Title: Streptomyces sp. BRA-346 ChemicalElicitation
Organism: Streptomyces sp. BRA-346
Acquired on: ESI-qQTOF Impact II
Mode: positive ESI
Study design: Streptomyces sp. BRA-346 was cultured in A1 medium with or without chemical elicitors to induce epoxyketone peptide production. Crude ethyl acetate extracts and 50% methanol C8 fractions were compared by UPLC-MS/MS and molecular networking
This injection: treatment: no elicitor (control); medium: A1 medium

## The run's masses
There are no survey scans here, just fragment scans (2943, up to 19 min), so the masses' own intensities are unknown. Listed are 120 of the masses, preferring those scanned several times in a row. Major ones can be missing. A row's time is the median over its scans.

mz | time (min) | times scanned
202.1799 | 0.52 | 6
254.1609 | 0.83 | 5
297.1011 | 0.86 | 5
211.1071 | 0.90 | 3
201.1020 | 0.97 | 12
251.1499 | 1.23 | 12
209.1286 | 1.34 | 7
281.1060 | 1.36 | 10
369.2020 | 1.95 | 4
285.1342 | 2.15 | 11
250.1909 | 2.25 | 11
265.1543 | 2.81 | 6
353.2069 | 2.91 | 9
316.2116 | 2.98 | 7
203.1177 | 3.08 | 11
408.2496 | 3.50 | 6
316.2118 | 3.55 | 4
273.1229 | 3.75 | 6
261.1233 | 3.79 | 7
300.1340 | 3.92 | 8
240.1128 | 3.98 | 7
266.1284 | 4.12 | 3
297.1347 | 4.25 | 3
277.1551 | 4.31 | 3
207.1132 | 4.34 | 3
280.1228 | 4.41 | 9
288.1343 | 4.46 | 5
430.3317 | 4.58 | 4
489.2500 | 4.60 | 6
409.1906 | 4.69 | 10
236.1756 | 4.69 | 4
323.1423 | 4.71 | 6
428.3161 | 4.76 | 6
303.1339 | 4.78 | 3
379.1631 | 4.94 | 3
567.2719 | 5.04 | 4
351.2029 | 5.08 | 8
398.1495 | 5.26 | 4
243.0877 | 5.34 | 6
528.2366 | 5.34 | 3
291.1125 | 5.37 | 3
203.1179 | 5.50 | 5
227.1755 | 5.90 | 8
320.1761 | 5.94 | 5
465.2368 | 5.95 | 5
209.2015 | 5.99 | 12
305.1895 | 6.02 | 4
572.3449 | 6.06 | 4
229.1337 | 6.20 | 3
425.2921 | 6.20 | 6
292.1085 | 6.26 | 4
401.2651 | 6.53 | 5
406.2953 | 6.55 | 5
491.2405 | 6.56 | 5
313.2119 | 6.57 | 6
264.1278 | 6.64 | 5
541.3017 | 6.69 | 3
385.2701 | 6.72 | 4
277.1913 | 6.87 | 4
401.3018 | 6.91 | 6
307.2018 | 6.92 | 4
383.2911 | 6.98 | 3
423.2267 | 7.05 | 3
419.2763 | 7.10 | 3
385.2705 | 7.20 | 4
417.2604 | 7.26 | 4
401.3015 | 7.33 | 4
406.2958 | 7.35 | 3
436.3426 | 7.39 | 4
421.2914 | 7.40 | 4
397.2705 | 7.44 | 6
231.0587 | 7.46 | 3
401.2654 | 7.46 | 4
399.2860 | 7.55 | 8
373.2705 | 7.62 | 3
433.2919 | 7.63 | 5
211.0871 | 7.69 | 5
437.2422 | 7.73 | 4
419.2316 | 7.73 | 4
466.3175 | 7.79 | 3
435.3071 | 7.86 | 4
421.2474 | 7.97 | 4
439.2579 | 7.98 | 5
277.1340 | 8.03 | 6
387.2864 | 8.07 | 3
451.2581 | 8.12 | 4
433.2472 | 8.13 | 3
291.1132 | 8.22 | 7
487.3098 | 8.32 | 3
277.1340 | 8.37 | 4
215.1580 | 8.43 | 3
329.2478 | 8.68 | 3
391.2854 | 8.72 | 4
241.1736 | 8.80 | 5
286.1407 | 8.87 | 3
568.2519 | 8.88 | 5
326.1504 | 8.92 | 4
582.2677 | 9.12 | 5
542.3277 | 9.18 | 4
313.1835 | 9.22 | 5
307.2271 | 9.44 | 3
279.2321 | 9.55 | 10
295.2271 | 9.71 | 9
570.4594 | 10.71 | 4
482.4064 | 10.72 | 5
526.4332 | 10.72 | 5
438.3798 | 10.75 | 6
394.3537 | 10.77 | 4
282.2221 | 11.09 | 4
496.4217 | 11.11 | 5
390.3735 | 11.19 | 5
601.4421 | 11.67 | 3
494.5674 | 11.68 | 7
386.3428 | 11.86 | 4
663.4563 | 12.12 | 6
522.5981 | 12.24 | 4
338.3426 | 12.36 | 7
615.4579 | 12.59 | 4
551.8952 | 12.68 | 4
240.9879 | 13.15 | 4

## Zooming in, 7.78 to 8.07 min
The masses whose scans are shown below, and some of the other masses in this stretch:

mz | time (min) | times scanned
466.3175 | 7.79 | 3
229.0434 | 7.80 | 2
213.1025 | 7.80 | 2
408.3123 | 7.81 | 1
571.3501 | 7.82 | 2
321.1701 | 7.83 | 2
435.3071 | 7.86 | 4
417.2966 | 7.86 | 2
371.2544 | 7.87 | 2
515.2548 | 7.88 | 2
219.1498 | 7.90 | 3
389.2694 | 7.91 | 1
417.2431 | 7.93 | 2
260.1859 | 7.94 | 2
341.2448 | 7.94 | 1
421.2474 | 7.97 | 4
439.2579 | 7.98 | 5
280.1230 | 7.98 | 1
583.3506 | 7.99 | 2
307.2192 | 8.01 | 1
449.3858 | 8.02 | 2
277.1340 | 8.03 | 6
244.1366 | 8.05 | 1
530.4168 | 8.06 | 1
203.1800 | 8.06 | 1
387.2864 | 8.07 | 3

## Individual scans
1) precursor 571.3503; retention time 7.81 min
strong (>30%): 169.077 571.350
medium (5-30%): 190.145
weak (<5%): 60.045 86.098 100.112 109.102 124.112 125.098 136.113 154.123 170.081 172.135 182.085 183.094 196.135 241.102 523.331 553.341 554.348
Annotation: Low-mass fragments fit 172.135 C9H18NO2+, 109.102 C8H13+, 86.098 C5H12N+. Formula candidates: C29H52N2O7P+ 0.38; C31H47N4O6+ 0.15.

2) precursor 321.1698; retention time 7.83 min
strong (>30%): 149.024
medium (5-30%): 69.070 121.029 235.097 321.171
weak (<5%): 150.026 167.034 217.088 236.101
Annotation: Best ion formula, uncertain: C18H25O5+.
Annotated peaks:
69.070: C5H9+
121.029: C7H5O2+
149.024: C8H5O3+
235.097: C13H15O4+
321.171: precursor
Chance of each structure:
bis(3-hydroxy-2,2-dimethylpropyl) benzene-1,2-dicarboxylate, CC(C)(CO)COC(=O)c1ccccc1C(=O)OCC(C)(C)CO as [M+H-H2O]+ (0.06)
O=C1OCCCCCOCCCCCOC(=O)c2ccccc21 as [M+H]+ (in silico) (0.04)
other (0.90)

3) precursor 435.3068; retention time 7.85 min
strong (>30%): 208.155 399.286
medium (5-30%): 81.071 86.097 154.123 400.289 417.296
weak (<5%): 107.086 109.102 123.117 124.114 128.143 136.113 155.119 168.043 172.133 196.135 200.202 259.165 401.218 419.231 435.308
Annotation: Ion C21H43N2O7+, likely [M+H]+ of C21H42N2O7; structure open.
Annotated peaks:
81.071: C6H9+
86.097: C5H12N+
154.123: C9H16NO+
208.155: C9H22NO4+
399.286: C21H39N2O5+
417.296: C21H41N2O6+
435.308: precursor

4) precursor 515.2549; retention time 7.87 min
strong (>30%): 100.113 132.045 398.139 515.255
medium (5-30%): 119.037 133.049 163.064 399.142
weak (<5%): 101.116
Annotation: Low-mass fragments fit 100.113 C6H14N+. Formula candidates: C31H35N2O5+ 0.15.

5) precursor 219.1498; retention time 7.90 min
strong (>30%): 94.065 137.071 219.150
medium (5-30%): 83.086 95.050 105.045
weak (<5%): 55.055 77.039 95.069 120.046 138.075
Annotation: [M+H]+ of C13H18N2O, probably 1-cyclohexyl-3-phenylurea, O=C(Nc1ccccc1)NC1CCCCC1. Class: Benzene and substituted derivatives.
Annotated peaks:
83.086: C6H11+
94.065: C6H8N+
95.050: C6H7O+
105.045: C6H5N2+
137.071: C7H9N2O+
219.150: precursor
Chance of each structure for C13H18N2O [M+H]+:
1-cyclohexyl-3-phenylurea, O=C(Nc1ccccc1)NC1CCCCC1 (0.76)
other (0.24)

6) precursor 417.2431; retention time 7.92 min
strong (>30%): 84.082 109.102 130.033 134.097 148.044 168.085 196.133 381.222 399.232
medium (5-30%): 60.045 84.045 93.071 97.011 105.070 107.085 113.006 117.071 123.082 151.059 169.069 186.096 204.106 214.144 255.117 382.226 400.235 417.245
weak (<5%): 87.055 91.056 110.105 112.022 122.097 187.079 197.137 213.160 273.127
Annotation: Precursor loses H2O to 399.232, 2 H2O to 381.222. Low-mass fragments fit 134.097 C9H12N+, 123.082 C8H11O+, 117.071 C9H9+, 109.102 C8H13+, 107.085 C8H11+, 105.070 C8H9+, 93.071 C7H9+, 84.082 C5H10N+, 84.045 C4H6NO+, 60.045 C2H6NO+. Often a marker: 84.082 (lysine or pipecolate immonium); isomers are possible. Formula candidates: C20H37N2O5S+ 0.18.

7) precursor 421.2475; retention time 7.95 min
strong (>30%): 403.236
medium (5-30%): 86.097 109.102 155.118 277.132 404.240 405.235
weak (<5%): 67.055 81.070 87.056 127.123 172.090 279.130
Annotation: Low-mass fragments fit 109.102 C8H13+, 86.097 C5H12N+.

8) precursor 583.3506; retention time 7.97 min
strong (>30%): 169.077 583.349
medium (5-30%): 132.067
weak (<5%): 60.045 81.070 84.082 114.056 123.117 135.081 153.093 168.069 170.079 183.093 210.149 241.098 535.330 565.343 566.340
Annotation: Low-mass fragments fit 132.067 C5H10NO3+, 84.082 C5H10N+. Formula candidates: C32H47N4O6+ 0.18.

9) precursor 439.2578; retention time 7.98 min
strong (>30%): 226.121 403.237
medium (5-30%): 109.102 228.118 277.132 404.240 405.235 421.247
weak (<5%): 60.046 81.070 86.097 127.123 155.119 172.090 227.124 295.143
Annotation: Precursor loses 2 H2O to 403.237. Low-mass fragments fit 109.102 C8H13+.

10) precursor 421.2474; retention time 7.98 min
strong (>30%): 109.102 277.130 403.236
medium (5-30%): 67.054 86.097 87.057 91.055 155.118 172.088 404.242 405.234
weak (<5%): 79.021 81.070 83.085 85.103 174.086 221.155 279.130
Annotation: Low-mass fragments fit 109.102 C8H13+, 91.055 C7H7+, 86.097 C5H12N+, 67.054 C5H7+.

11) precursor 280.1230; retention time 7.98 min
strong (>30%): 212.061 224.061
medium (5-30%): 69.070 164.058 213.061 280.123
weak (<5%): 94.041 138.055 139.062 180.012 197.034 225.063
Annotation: Best ion formula, uncertain: C12H18N5OS+.
Annotated peaks:
69.070: C5H9+
139.062: C5H7N4O+
164.058: C6H6N5O+
212.061: C7H10N5OS+
224.061: C8H10N5OS+
280.123: precursor

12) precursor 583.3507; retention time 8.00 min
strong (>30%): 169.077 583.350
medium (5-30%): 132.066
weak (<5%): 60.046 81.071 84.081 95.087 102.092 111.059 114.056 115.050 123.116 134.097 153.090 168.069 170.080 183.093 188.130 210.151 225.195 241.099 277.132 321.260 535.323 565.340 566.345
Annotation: Low-mass fragments fit 132.066 C5H10NO3+, 114.056 C5H8NO2+, 84.081 C5H10N+.

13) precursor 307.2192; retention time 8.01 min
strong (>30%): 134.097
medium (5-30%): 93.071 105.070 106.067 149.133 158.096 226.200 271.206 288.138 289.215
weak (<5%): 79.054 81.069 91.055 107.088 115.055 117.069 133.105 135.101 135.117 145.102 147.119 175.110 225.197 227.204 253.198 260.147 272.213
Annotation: Low-mass fragments fit 149.133 C11H17+, 134.097 C9H12N+, 105.070 C8H9+, 93.071 C7H9+.

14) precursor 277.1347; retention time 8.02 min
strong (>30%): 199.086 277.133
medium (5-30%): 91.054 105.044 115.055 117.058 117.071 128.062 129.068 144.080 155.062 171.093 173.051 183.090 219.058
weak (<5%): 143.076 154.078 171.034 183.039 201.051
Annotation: Best ion formula, uncertain: C18H17N2O+. This scan alone may not settle the call.
Annotated peaks:
91.054: C7H7+
115.055: C9H7+
117.058: C8H7N+•
117.071: C9H9+
128.062: C10H8+•
154.078: C12H10+•
155.062: C10H7N2+
171.093: C11H11N2+
199.086: C12H11N2O+
277.133: precursor

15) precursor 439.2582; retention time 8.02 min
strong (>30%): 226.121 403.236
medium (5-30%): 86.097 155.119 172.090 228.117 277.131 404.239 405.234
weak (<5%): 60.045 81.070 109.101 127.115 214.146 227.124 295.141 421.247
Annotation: Precursor loses 2 H2O to 403.236. Low-mass fragments fit 155.119 C8H15N2O+, 86.097 C5H12N+.

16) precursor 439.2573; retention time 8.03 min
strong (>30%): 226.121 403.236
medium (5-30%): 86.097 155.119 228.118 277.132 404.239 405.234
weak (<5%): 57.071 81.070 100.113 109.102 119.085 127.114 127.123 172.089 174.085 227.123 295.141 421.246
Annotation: Precursor loses 2 H2O to 403.236. Low-mass fragments fit 155.119 C8H15N2O+, 86.097 C5H12N+.

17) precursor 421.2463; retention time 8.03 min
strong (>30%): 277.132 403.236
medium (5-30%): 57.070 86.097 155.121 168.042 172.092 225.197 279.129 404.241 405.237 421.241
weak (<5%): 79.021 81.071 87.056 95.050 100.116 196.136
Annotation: Precursor loses H2O to 403.236. Low-mass fragments fit 86.097 C5H12N+, 57.070 C4H9+.

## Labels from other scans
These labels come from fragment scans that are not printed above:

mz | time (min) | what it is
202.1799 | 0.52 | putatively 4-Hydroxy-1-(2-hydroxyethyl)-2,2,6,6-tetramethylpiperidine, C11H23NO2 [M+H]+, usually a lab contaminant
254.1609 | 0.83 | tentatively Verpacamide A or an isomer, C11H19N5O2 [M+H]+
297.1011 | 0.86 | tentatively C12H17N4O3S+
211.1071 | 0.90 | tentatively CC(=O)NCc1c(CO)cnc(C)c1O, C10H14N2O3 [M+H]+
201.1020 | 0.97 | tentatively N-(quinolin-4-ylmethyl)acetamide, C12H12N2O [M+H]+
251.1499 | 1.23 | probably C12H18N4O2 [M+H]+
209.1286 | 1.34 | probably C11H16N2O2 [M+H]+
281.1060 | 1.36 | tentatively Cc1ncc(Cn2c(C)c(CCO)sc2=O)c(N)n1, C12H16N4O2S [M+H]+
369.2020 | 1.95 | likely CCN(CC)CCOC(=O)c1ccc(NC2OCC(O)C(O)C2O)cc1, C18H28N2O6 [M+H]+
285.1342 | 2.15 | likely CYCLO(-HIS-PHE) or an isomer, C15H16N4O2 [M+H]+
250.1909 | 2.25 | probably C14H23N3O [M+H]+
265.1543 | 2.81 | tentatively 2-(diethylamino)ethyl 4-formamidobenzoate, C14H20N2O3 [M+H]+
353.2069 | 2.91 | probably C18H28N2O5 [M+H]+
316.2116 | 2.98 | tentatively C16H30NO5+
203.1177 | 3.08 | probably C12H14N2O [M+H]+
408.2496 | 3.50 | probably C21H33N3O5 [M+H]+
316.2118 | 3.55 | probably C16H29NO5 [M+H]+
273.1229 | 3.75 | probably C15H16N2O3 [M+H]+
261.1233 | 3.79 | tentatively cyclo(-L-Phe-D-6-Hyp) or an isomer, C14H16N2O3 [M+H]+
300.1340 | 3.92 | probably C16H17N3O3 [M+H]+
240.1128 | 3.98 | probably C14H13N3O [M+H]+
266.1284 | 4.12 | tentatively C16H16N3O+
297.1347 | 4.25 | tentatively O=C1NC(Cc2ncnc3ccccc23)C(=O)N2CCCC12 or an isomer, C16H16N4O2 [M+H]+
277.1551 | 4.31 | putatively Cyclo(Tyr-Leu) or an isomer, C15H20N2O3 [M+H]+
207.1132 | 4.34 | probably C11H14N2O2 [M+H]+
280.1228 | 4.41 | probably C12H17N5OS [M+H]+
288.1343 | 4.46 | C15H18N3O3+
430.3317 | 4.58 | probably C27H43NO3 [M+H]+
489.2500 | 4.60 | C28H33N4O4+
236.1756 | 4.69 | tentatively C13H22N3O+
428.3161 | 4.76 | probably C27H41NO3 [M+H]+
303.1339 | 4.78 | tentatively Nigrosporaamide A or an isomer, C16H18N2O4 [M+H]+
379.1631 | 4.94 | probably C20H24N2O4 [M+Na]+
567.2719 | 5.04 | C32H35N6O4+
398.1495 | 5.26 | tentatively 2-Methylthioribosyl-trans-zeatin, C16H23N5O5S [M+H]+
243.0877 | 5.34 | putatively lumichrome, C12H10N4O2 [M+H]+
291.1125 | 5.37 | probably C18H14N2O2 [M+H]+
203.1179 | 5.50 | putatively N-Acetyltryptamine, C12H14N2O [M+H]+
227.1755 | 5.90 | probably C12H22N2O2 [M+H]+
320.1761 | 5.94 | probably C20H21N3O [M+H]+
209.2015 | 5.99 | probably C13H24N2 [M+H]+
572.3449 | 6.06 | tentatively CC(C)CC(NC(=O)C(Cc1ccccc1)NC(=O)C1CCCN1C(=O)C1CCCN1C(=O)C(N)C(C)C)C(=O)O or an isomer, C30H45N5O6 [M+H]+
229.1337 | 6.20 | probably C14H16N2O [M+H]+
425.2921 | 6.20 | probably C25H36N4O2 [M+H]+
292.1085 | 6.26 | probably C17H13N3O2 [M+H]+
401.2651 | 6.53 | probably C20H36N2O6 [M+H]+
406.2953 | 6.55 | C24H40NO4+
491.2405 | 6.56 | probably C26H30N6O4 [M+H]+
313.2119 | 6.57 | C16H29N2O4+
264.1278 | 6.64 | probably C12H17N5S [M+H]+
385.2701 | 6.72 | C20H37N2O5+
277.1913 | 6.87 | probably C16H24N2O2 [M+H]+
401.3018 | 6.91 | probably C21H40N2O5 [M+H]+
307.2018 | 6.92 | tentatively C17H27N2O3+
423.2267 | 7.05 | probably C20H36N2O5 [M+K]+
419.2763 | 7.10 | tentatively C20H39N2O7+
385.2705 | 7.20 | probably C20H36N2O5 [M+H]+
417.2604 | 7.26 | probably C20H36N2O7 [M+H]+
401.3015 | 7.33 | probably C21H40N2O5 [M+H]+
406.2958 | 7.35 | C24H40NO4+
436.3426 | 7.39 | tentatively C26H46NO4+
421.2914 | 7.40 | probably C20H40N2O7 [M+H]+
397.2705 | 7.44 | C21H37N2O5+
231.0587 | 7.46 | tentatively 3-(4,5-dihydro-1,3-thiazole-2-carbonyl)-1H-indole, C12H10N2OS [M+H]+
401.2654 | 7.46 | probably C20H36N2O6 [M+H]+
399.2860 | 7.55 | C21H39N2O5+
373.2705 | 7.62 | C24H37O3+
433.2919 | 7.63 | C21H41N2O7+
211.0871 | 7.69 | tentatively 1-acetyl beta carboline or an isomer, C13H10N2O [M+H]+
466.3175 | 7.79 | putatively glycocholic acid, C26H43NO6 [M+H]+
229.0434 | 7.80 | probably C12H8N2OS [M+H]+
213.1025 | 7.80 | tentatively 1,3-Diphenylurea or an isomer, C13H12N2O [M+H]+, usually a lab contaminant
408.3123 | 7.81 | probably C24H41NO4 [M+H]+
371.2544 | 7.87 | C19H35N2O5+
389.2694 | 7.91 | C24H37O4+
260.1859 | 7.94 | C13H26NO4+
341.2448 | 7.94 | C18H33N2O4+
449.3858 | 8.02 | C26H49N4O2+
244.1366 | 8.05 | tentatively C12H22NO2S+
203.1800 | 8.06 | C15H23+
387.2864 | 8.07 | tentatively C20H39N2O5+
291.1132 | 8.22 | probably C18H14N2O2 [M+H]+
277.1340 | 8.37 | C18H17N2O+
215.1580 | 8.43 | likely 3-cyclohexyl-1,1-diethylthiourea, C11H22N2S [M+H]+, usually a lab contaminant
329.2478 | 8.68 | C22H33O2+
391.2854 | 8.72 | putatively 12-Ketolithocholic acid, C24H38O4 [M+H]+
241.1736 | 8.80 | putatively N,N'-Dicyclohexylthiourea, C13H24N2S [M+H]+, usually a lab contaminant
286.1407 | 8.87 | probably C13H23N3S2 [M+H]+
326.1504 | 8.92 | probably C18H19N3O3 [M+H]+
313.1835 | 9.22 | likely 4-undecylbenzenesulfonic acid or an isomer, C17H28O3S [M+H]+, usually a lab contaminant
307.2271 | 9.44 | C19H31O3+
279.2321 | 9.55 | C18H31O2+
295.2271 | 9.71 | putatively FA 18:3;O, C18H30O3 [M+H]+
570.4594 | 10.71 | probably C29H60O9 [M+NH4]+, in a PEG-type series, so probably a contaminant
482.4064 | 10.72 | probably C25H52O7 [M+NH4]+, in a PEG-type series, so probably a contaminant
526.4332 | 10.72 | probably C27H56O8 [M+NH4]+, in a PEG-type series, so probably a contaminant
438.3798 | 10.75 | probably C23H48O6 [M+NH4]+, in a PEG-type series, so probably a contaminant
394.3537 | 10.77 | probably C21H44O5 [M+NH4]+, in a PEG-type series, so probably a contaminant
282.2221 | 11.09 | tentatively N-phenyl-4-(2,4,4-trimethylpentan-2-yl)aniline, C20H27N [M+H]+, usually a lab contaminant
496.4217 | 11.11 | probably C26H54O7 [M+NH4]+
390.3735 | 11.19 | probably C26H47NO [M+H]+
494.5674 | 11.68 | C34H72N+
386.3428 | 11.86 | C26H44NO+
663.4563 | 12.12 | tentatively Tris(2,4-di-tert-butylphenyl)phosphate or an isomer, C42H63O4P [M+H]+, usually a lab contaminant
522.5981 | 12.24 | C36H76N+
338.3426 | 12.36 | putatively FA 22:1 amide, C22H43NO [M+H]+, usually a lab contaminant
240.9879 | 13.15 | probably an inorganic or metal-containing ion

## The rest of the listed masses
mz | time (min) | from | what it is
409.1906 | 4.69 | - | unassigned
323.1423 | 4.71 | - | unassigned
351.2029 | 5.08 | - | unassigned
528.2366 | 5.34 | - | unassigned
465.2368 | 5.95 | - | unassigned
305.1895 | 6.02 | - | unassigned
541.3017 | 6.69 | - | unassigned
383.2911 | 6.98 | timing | probably [M+H-H2O]+ of the molecule that gives 401.3018 (C21H40N2O5)
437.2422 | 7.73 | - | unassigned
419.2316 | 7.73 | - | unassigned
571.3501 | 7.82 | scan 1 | unassigned
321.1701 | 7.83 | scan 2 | tentatively C18H25O5+
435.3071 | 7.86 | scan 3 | probably C21H42N2O7 [M+H]+
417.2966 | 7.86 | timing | probably [M+H-H2O]+ of the molecule that gives 435.3071 (C21H42N2O7)
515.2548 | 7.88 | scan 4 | unassigned
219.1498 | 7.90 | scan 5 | likely 1-cyclohexyl-3-phenylurea, C13H18N2O [M+H]+
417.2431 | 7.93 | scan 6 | unassigned
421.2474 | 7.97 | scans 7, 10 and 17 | unassigned
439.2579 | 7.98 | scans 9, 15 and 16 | unassigned
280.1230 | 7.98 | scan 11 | tentatively C12H18N5OS+
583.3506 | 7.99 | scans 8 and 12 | unassigned
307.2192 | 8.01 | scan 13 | unassigned
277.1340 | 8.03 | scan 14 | tentatively C18H17N2O+
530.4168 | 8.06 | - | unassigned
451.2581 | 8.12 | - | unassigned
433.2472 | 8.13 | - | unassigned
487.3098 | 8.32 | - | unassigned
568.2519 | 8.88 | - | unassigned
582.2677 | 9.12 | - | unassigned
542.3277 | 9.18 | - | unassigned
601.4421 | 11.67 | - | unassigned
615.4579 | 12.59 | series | probably an ethoxylated polymer, one of a series with steps of C2H4O
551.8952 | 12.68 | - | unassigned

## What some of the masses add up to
- At 6.91 min, 2 masses probably come from one molecule, C21H40N2O5: 401.3018 [M+H]+ and 383.2911 [M+H-H2O]+.
- At 7.86 min, 2 masses probably come from one molecule, C21H42N2O7: 435.3071 [M+H]+ and 417.2966 [M+H-H2O]+.